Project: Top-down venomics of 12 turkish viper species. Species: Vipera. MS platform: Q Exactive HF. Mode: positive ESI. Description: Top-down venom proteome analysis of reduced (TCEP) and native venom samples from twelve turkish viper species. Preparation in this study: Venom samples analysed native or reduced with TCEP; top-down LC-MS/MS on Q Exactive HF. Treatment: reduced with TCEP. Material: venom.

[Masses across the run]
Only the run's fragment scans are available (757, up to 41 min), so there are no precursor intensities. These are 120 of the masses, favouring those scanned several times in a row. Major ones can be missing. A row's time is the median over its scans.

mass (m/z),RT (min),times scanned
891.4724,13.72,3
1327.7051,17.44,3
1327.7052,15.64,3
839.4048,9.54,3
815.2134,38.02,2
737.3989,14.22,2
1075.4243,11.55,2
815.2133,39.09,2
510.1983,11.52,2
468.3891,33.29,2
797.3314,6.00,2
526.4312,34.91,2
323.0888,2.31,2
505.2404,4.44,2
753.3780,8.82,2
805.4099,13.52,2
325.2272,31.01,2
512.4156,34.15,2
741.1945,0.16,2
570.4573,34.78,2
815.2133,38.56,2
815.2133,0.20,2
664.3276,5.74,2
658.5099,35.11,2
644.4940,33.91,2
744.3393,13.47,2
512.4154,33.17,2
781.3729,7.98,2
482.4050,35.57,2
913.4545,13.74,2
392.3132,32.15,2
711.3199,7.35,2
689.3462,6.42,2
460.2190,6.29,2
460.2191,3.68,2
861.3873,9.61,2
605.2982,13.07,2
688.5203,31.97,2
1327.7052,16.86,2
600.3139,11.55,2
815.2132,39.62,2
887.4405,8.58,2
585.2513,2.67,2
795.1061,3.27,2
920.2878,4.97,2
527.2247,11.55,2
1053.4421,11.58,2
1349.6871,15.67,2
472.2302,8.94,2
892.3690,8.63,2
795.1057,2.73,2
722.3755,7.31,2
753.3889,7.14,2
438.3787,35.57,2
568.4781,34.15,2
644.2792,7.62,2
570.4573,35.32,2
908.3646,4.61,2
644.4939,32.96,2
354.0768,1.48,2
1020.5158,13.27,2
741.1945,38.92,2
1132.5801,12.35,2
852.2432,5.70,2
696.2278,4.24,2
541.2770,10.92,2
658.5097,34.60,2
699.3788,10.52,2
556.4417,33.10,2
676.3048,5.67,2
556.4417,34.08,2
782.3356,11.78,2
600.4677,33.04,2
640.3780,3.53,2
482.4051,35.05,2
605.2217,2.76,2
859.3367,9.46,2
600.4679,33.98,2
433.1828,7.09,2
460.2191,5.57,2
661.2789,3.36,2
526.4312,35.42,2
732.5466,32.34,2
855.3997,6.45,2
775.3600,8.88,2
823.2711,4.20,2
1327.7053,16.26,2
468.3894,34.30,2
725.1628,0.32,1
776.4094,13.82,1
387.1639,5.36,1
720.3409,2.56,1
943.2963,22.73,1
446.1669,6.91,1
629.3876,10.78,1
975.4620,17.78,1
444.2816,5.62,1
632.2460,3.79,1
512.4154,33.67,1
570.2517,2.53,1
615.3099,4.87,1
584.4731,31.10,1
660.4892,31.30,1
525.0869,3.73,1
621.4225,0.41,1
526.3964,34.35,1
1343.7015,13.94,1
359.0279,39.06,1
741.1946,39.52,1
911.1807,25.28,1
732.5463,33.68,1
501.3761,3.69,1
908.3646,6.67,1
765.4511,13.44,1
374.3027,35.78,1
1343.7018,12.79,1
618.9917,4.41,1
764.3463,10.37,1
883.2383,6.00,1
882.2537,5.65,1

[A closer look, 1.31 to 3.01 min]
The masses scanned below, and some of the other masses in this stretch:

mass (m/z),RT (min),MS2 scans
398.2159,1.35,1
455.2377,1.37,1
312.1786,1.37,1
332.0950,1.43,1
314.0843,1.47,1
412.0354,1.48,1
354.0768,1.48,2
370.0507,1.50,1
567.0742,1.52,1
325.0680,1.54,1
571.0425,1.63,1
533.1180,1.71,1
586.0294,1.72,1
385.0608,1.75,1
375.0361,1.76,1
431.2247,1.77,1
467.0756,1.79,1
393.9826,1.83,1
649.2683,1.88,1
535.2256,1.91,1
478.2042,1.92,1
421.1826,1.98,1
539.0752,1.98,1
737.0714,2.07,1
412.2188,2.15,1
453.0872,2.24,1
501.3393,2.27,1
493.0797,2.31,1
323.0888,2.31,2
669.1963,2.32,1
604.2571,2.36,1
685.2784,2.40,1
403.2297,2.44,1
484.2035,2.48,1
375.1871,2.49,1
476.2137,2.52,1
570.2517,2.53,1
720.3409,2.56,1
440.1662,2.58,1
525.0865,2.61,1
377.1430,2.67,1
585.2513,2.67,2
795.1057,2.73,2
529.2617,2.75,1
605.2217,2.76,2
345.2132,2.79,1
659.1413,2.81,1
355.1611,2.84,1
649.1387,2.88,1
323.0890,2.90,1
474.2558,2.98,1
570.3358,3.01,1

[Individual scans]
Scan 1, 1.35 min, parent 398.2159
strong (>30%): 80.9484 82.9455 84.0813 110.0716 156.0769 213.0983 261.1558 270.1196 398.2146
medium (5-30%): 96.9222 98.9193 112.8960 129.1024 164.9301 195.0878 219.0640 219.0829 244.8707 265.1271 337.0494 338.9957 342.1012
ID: Fragments with one fitting formula: 156.0769 C6H10N3O2+, 110.0716 C5H8N3+, 84.0813 C5H10N+. Often a marker: 110.0716 (histidine immonium), 84.0813 (lysine or pipecolate immonium); isomers are possible. No confident formula. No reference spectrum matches.

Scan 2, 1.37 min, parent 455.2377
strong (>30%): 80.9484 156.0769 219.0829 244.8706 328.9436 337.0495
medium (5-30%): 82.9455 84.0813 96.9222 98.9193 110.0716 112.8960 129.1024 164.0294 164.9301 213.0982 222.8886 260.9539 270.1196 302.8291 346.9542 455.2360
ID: Fragments with one fitting formula: 156.0769 C6H10N3O2+, 110.0716 C5H8N3+, 84.0813 C5H10N+. Often a marker: 110.0716 (histidine immonium); isomers are possible. No confident formula. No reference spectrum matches.

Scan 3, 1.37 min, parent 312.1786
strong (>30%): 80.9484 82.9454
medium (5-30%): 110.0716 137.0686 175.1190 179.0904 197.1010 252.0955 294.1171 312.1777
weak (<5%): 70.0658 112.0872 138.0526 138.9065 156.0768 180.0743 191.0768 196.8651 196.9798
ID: Ion formula probably C12H22N7O3+. This scan alone may not settle the call. Some main peaks are unassigned, so the spectrum may be mixed.

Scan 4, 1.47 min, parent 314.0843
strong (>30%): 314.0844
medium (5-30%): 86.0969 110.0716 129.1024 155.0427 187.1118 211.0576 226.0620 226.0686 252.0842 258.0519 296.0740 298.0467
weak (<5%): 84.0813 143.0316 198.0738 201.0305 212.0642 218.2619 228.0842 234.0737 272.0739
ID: Composition C11H17NNaO8+; not identified further. Confidence 0.94.
Annotated peaks:
  314.0844 C11H17NNaO8+ precursor
  296.0740 C11H15NNaO7+ loss of H2O
  272.0739 C9H15NNaO7+ loss of C2H2O
  252.0842 C10H15NNaO5+ loss of CH2O3
  234.0737 C10H13NNaO4+ loss of CH4O4
  228.0842 C8H15NNaO5+ loss of C3H2O3
  226.0686 C8H13NNaO5+ loss of C3H4O3
  211.0576 C8H12NaO5+ loss of C3H5NO3
  198.0738 C7H13NNaO4+ loss of C4H4O4
  143.0316 C4H8NaO4+ loss of C7H9NO4
  86.0969 C5H12N+
  84.0813 C5H10N+

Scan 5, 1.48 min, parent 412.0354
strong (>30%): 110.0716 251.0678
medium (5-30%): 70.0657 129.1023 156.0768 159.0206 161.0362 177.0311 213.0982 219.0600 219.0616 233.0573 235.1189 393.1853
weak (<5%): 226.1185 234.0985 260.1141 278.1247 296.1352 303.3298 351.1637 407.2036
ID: Fragments with one fitting formula: 156.0768 C6H10N3O2+, 110.0716 C5H8N3+. Often a marker: 110.0716 (histidine immonium); isomers are possible. No confident formula. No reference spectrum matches.

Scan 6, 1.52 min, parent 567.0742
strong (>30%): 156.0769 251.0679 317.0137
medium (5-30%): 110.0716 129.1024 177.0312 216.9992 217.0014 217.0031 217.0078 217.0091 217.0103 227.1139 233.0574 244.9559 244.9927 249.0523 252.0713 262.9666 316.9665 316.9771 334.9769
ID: Fragments with one fitting formula: 156.0769 C6H10N3O2+, 110.0716 C5H8N3+. Often a marker: 110.0716 (histidine immonium); isomers are possible. No confident formula. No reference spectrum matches.

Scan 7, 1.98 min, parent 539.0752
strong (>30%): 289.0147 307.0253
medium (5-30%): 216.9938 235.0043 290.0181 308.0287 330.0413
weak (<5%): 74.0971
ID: Candidate ion formulas, none certain: C19H20N2NaO15+, score 0.10. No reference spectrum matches.

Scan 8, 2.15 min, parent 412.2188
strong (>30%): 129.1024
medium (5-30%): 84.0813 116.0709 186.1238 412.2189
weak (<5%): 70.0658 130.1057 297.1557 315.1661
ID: C18H30N5O6+; most likely C18H29N5O6 as [M+H]+. No structure assigned. Confidence 0.99. Class: Polypeptides.
Annotated peaks:
  412.2189 C18H30N5O6+ precursor
  186.1238 C8H16N3O2+
  116.0709 C5H10NO2+
  84.0813 C5H10N+
  70.0658 C4H8N+
Ranked candidates for C18H29N5O6 [M+H]+:
  0.14 NCCCCC(NC(=O)CNC(=O)C1CCC(=O)N1)C(=O)N1CCCC1C(=O)O (in silico)
  0.86 other

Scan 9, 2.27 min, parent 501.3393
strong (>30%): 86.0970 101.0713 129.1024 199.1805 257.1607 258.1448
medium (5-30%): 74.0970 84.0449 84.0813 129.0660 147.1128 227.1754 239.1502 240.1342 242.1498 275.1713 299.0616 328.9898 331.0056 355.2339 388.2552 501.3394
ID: C23H45N6O6+; most likely C23H44N6O6 as [M+H]+. No structure assigned. Confidence 0.79.
Annotated peaks:
  501.3394 C23H45N6O6+ precursor
  388.2552 C17H34N5O5+ loss of C6H11NO
  355.2339 C17H31N4O4+ loss of C6H14N2O2
  275.1713 C11H23N4O4+
  258.1448 C11H20N3O4+
  257.1607 C11H21N4O3+
  242.1498 C11H20N3O3+
  240.1342 C11H18N3O3+
  239.1502 C11H19N4O2+
  227.1754 C12H23N2O2+
  199.1805 C11H23N2O+
  147.1128 C6H15N2O2+
  129.0660 C5H9N2O2+
  101.0713 C4H9N2O+
  86.0970 C5H12N+
  84.0813 C5H10N+
  84.0449 C4H6NO+
  74.0970 C4H12N+

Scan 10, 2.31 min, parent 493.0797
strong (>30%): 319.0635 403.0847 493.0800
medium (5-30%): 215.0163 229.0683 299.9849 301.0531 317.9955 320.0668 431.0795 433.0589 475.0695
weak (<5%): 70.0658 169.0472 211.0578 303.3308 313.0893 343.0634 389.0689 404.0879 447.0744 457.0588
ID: C16H22NaO16+; most likely C16H22O16 as [M+Na]+. No structure assigned. Confidence 0.98. Class: Carboxylic acids and derivatives.
Annotated peaks:
  493.0800 C16H22NaO16+ precursor
  475.0695 C16H20NaO15+ loss of H2O
  447.0744 C15H20NaO14+ loss of CH2O2
  433.0589 C14H18NaO14+ loss of C2H4O2
  431.0795 C15H20NaO13+ loss of CH2O3
  403.0847 C14H20NaO12+ loss of C2H2O4
  389.0689 C13H18NaO12+ loss of C3H4O4
  343.0634 C12H16NaO10+ loss of C4H6O6
  319.0635 C10H16NaO10+ loss of C6H6O6
  313.0893 C12H18NaO8+ loss of C4H4O8
  301.0531 C10H14NaO9+ loss of C6H8O7
  229.0683 C8H14NaO6+
  215.0163 C6H8NaO7+
  169.0472 C6H10NaO4+
Ranked candidates for C16H22O16 [M+Na]+:
  0.18 O=C(O)CC(O)(CC(=O)OCC(O)C(O)COC(=O)CC(O)(CC(=O)O)C(=O)O)C(=O)O (in silico)
  0.03 O=C(O)CC(O)(CC(=O)OCC(O)C(CO)OC(=O)CC(O)(CC(=O)O)C(=O)O)C(=O)O (in silico)
  0.79 other

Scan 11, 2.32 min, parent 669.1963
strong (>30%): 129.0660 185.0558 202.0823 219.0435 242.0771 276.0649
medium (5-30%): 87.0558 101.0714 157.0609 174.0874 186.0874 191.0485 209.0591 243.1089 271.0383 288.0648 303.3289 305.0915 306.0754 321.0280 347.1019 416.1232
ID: Fragments with one fitting formula: 174.0874 C6H12N3O3+, 157.0609 C6H9N2O3+, 129.0660 C5H9N2O2+, 101.0714 C4H9N2O+, 87.0558 C3H7N2O+. No confident formula. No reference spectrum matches.

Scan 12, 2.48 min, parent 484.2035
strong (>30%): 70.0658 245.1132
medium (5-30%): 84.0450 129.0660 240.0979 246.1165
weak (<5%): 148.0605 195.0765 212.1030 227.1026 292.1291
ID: Composition C20H30N5O9+; not identified further. Confidence 1.00. Class: Polypeptides.
Annotated peaks:
  245.1132 C10H17N2O5+
  240.0979 C10H14N3O4+
  129.0660 C5H9N2O2+
  84.0450 C4H6NO+
  70.0658 C4H8N+

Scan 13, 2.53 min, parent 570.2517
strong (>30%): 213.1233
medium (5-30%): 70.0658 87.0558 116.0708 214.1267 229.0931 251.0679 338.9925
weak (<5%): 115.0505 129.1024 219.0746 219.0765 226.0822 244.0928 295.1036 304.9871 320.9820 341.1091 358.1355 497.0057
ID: C23H36N7O10+; most likely C23H35N7O10 as [M+H]+. No structure assigned. Confidence 0.97. Class: Polypeptides.
Annotated peaks:
  251.0679 C12H7N6O+
  229.0931 C8H13N4O4+
  213.1233 C10H17N2O3+
  116.0708 C5H10NO2+
  115.0505 C4H7N2O2+
  87.0558 C3H7N2O+
  70.0658 C4H8N+

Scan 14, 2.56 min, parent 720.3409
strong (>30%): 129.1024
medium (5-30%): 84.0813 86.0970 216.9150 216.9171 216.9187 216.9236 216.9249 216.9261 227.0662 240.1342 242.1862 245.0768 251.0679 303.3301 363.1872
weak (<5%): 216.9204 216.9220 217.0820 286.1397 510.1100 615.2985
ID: Ion formula probably C29H50N7O14+. Confidence 0.58.
Annotated peaks:
  615.2985 C26H43N6O11+ loss of C3H7NO3
  363.1872 C14H27N4O7+
  251.0679 C12H7N6O+
  245.0768 C9H13N2O6+
  242.1862 C12H24N3O2+
  240.1342 C11H18N3O3+
  227.0662 C9H11N2O5+
  217.0820 C8H13N2O5+
  86.0970 C5H12N+
  84.0813 C5H10N+
Ranked candidates for C29H49N7O14 [M+H]+:
  0.29 CC(C)CC(NC(=O)C(CCC(=O)O)NC(=O)C(CC(=O)O)NC(=O)C(CCCCN)NC(=O)C(CCC(=O)O)NC(=O)C(N)CO)C(=O)O
  0.71 other

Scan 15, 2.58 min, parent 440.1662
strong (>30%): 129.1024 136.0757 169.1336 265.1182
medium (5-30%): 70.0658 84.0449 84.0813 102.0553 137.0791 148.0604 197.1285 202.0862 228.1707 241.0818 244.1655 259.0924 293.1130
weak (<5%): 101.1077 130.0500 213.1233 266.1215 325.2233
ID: C19H26N3O9+; most likely C19H25N3O9 as [M+H]+. No structure assigned. Confidence 0.75.
Annotated peaks:
  293.1130 C14H17N2O5+ loss of C5H9NO4
  265.1182 C13H17N2O4+ loss of C6H9NO5
  259.0924 C10H15N2O6+ loss of C9H11NO3
  244.1655 C11H22N3O3+ loss of C8H4O6
  241.0818 C10H13N2O5+ loss of C9H13NO4
  228.1707 C11H22N3O2+
  213.1233 C10H17N2O3+
  202.0862 C12H12NO2+
  197.1285 C10H17N2O2+
  169.1336 C9H17N2O+
  148.0604 C5H10NO4+
  136.0757 C8H10NO+
  130.0500 C5H8NO3+
  102.0553 C4H8NO2+
  101.1077 C5H13N2+
  84.0813 C5H10N+
  84.0449 C4H6NO+
  70.0658 C4H8N+
Ranked candidates for C19H25N3O9 [M+H]+:
  0.20 Glu-Tyr-Glu, NC(CCC(=O)O)C(=O)NC(Cc1ccc(O)cc1)C(=O)NC(CCC(=O)O)C(=O)O
  0.16 Tyr-Glu-Glu, NC(Cc1ccc(O)cc1)C(=O)NC(CCC(=O)O)C(=O)NC(CCC(=O)O)C(=O)O
  0.64 other

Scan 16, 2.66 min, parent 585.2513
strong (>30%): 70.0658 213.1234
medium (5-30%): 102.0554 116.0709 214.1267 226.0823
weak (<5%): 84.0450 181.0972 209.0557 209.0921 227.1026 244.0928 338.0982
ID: C24H37N6O11+; most likely C24H36N6O11 as [M+H]+. No structure assigned. Confidence 0.99. Class: Polypeptides.
Annotated peaks:
  244.0928 C9H14N3O5+
  227.1026 C10H15N2O4+
  226.0823 C9H12N3O4+
  213.1234 C10H17N2O3+
  116.0709 C5H10NO2+
  102.0554 C4H8NO2+
  84.0450 C4H6NO+
  70.0658 C4H8N+
Ranked candidates for C24H36N6O11 [M+H]+:
  0.20 NC(=O)CC(NC(=O)C(N)CCC(=O)O)C(=O)NC(CCC(=O)O)C(=O)N1CCCC1C(=O)N1CCCC1C(=O)O (in silico)
  0.80 other

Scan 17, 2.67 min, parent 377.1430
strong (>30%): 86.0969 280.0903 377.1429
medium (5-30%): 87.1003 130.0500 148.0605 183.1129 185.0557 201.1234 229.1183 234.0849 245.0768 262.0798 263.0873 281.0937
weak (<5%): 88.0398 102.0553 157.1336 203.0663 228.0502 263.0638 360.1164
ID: Ion formula probably C15H22N4NaO6+. Confidence 0.57.
Annotated peaks:
  377.1429 C15H22N4NaO6+ precursor
  280.0903 C10H15N3NaO5+ loss of C5H7NO
  263.0873 C10H14N3NaO4+•
  262.0798 C10H13N3NaO4+ loss of C5H9NO2
  245.0768 C9H13N2O6+ loss of C6H9N2Na
  234.0849 C9H13N3NaO3+ loss of C6H9NO3
  229.1183 C10H17N2O4+ loss of C5H5N2NaO2
  228.0502 C9H10NO6+ loss of C6H12N3Na
  201.1234 C9H17N2O3+ loss of C6H5N2NaO3
  185.0557 C7H9N2O4+ loss of C8H13N2NaO2
  183.1129 C9H15N2O2+ loss of C6H7N2NaO4
  148.0605 C5H10NO4+
  130.0500 C5H8NO3+
  102.0553 C4H8NO2+
  86.0969 C5H12N+

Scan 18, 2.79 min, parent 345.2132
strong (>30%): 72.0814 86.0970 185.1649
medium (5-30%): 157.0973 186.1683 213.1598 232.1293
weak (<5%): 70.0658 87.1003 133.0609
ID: C15H29N4O5+; most likely C15H28N4O5 as [M+H]+. No structure assigned. Confidence 0.97. Class: Polypeptides.
Annotated peaks:
  232.1293 C9H18N3O4+ loss of C6H11NO
  213.1598 C11H21N2O2+ loss of C4H8N2O3
  185.1649 C10H21N2O+ loss of C5H8N2O4
  157.0973 C7H13N2O2+ loss of C8H16N2O3
  133.0609 C4H9N2O3+
  86.0970 C5H12N+
  72.0814 C4H10N+
  70.0658 C4H8N+
Ranked candidates for C15H28N4O5 [M+H]+:
  0.21 Val-Leu-Asn, CC(C)CC(NC(=O)C(N)C(C)C)C(=O)NC(CC(N)=O)C(=O)O
  0.08 Val-Ile-Asn, CCC(C)C(NC(=O)C(N)C(C)C)C(=O)NC(CC(N)=O)C(=O)O
  0.71 other

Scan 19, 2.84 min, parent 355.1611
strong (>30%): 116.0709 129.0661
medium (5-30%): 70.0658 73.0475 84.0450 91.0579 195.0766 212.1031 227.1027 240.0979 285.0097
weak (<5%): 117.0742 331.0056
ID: C15H23N4O6+; most likely C15H22N4O6 as [M+H]+. No structure assigned. Confidence 0.99.
Annotated peaks:
  240.0979 C10H14N3O4+ loss of C5H9NO2
  227.1027 C10H15N2O4+ loss of C5H8N2O2
  212.1031 C9H14N3O3+ loss of C6H9NO3
  195.0766 C9H11N2O3+ loss of C6H12N2O3
  129.0661 C5H9N2O2+
  116.0709 C5H10NO2+
  84.0450 C4H6NO+
  70.0658 C4H8N+
Ranked candidates for C15H22N4O6 [M+H]+:
  0.11 NC(=O)CCC(NC(=O)C1CCC(=O)N1)C(=O)N1CCCC1C(=O)O (in silico)
  0.89 other

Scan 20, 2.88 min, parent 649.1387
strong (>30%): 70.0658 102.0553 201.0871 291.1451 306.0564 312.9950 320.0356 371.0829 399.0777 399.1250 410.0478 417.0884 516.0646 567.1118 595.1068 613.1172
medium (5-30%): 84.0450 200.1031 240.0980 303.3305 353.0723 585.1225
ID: Mass differences fit 2 H2O to 613.1172, 3 H2O to 595.1068, CH2O2 + H2O to 585.1225. Fragments with one fitting formula: 102.0553 C4H8NO2+, 84.0450 C4H6NO+. Often a marker: 84.0450 (glutamate or glutamine fragment); isomers are possible. No confident formula. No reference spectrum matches.

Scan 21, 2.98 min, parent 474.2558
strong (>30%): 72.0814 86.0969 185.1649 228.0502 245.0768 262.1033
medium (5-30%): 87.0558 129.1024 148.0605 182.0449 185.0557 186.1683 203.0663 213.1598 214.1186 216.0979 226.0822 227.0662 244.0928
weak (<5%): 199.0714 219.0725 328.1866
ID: C20H36N5O8+; most likely C20H35N5O8 as [M+H]+. No structure assigned. Confidence 0.99. Class: Polypeptides.
Annotated peaks:
  262.1033 C9H16N3O6+
  245.0768 C9H13N2O6+
  244.0928 C9H14N3O5+
  228.0502 C9H10NO6+
  227.0662 C9H11N2O5+
  226.0822 C9H12N3O4+
  216.0979 C8H14N3O4+
  214.1186 C9H16N3O3+
  213.1598 C11H21N2O2+
  203.0663 C7H11N2O5+
  199.0714 C8H11N2O4+
  185.1649 C10H21N2O+
  185.0557 C7H9N2O4+
  182.0449 C8H8NO4+
  148.0605 C5H10NO4+
  87.0558 C3H7N2O+
  86.0969 C5H12N+
  72.0814 C4H10N+
Ranked candidates for C20H35N5O8 [M+H]+:
  0.13 CC(C)CC(NC(=O)C(N)C(C)C)C(=O)NC(CC(N)=O)C(=O)NC(CCC(=O)O)C(=O)O (in silico)
  0.87 other

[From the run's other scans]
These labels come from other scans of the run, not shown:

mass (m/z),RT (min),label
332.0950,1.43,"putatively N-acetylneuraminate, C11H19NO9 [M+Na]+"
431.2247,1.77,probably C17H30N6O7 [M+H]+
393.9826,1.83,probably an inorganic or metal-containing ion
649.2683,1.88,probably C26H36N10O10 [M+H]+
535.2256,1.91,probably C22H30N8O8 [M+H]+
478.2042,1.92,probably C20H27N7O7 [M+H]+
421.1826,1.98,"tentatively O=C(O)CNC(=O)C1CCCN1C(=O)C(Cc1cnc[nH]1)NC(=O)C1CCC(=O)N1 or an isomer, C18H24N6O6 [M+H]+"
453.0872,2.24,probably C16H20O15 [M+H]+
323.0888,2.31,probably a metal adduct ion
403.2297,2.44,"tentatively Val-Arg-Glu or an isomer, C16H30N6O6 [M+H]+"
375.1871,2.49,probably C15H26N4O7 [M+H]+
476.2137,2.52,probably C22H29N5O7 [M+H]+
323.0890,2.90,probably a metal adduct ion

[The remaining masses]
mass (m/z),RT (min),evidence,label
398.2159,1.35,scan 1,unlabelled
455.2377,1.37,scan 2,unlabelled
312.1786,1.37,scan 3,tentatively C12H22N7O3+ (the spectrum may be mixed)
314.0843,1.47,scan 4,C11H17NNaO8+
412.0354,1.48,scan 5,unlabelled
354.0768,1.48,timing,probably [M+2Na-H]+ of the molecule that gives 332.0950 (putatively N-acetylneuraminate)
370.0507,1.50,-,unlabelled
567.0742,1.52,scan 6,unlabelled
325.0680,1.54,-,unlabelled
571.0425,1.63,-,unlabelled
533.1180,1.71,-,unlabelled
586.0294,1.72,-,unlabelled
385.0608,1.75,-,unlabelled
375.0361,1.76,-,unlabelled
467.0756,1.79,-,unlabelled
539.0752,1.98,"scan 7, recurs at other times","unlabelled (perhaps background, or a peak's tail)"
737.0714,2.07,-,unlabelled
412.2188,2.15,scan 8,probably C18H29N5O6 [M+H]+
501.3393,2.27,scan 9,probably C23H44N6O6 [M+H]+
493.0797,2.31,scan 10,probably C16H22O16 [M+Na]+
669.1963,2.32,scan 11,unlabelled
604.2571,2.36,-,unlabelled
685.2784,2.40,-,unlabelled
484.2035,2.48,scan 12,C20H30N5O9+
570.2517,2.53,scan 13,probably C23H35N7O10 [M+H]+
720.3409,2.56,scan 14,tentatively C29H50N7O14+
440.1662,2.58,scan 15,probably C19H25N3O9 [M+H]+
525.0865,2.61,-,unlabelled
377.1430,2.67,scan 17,tentatively C15H22N4NaO6+
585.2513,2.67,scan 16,probably C24H36N6O11 [M+H]+
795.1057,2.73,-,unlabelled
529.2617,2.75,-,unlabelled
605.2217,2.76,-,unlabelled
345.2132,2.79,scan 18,probably C15H28N4O5 [M+H]+
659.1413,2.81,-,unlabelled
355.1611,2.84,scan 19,probably C15H22N4O6 [M+H]+
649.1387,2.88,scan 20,unlabelled
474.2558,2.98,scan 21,probably C20H35N5O8 [M+H]+
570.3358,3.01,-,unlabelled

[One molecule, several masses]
- At 1.43 min, 2 masses probably come from one molecule, putatively N-acetylneuraminate (C11H19NO9): 332.0950 [M+Na]+ and 354.0768 [M+2Na-H]+.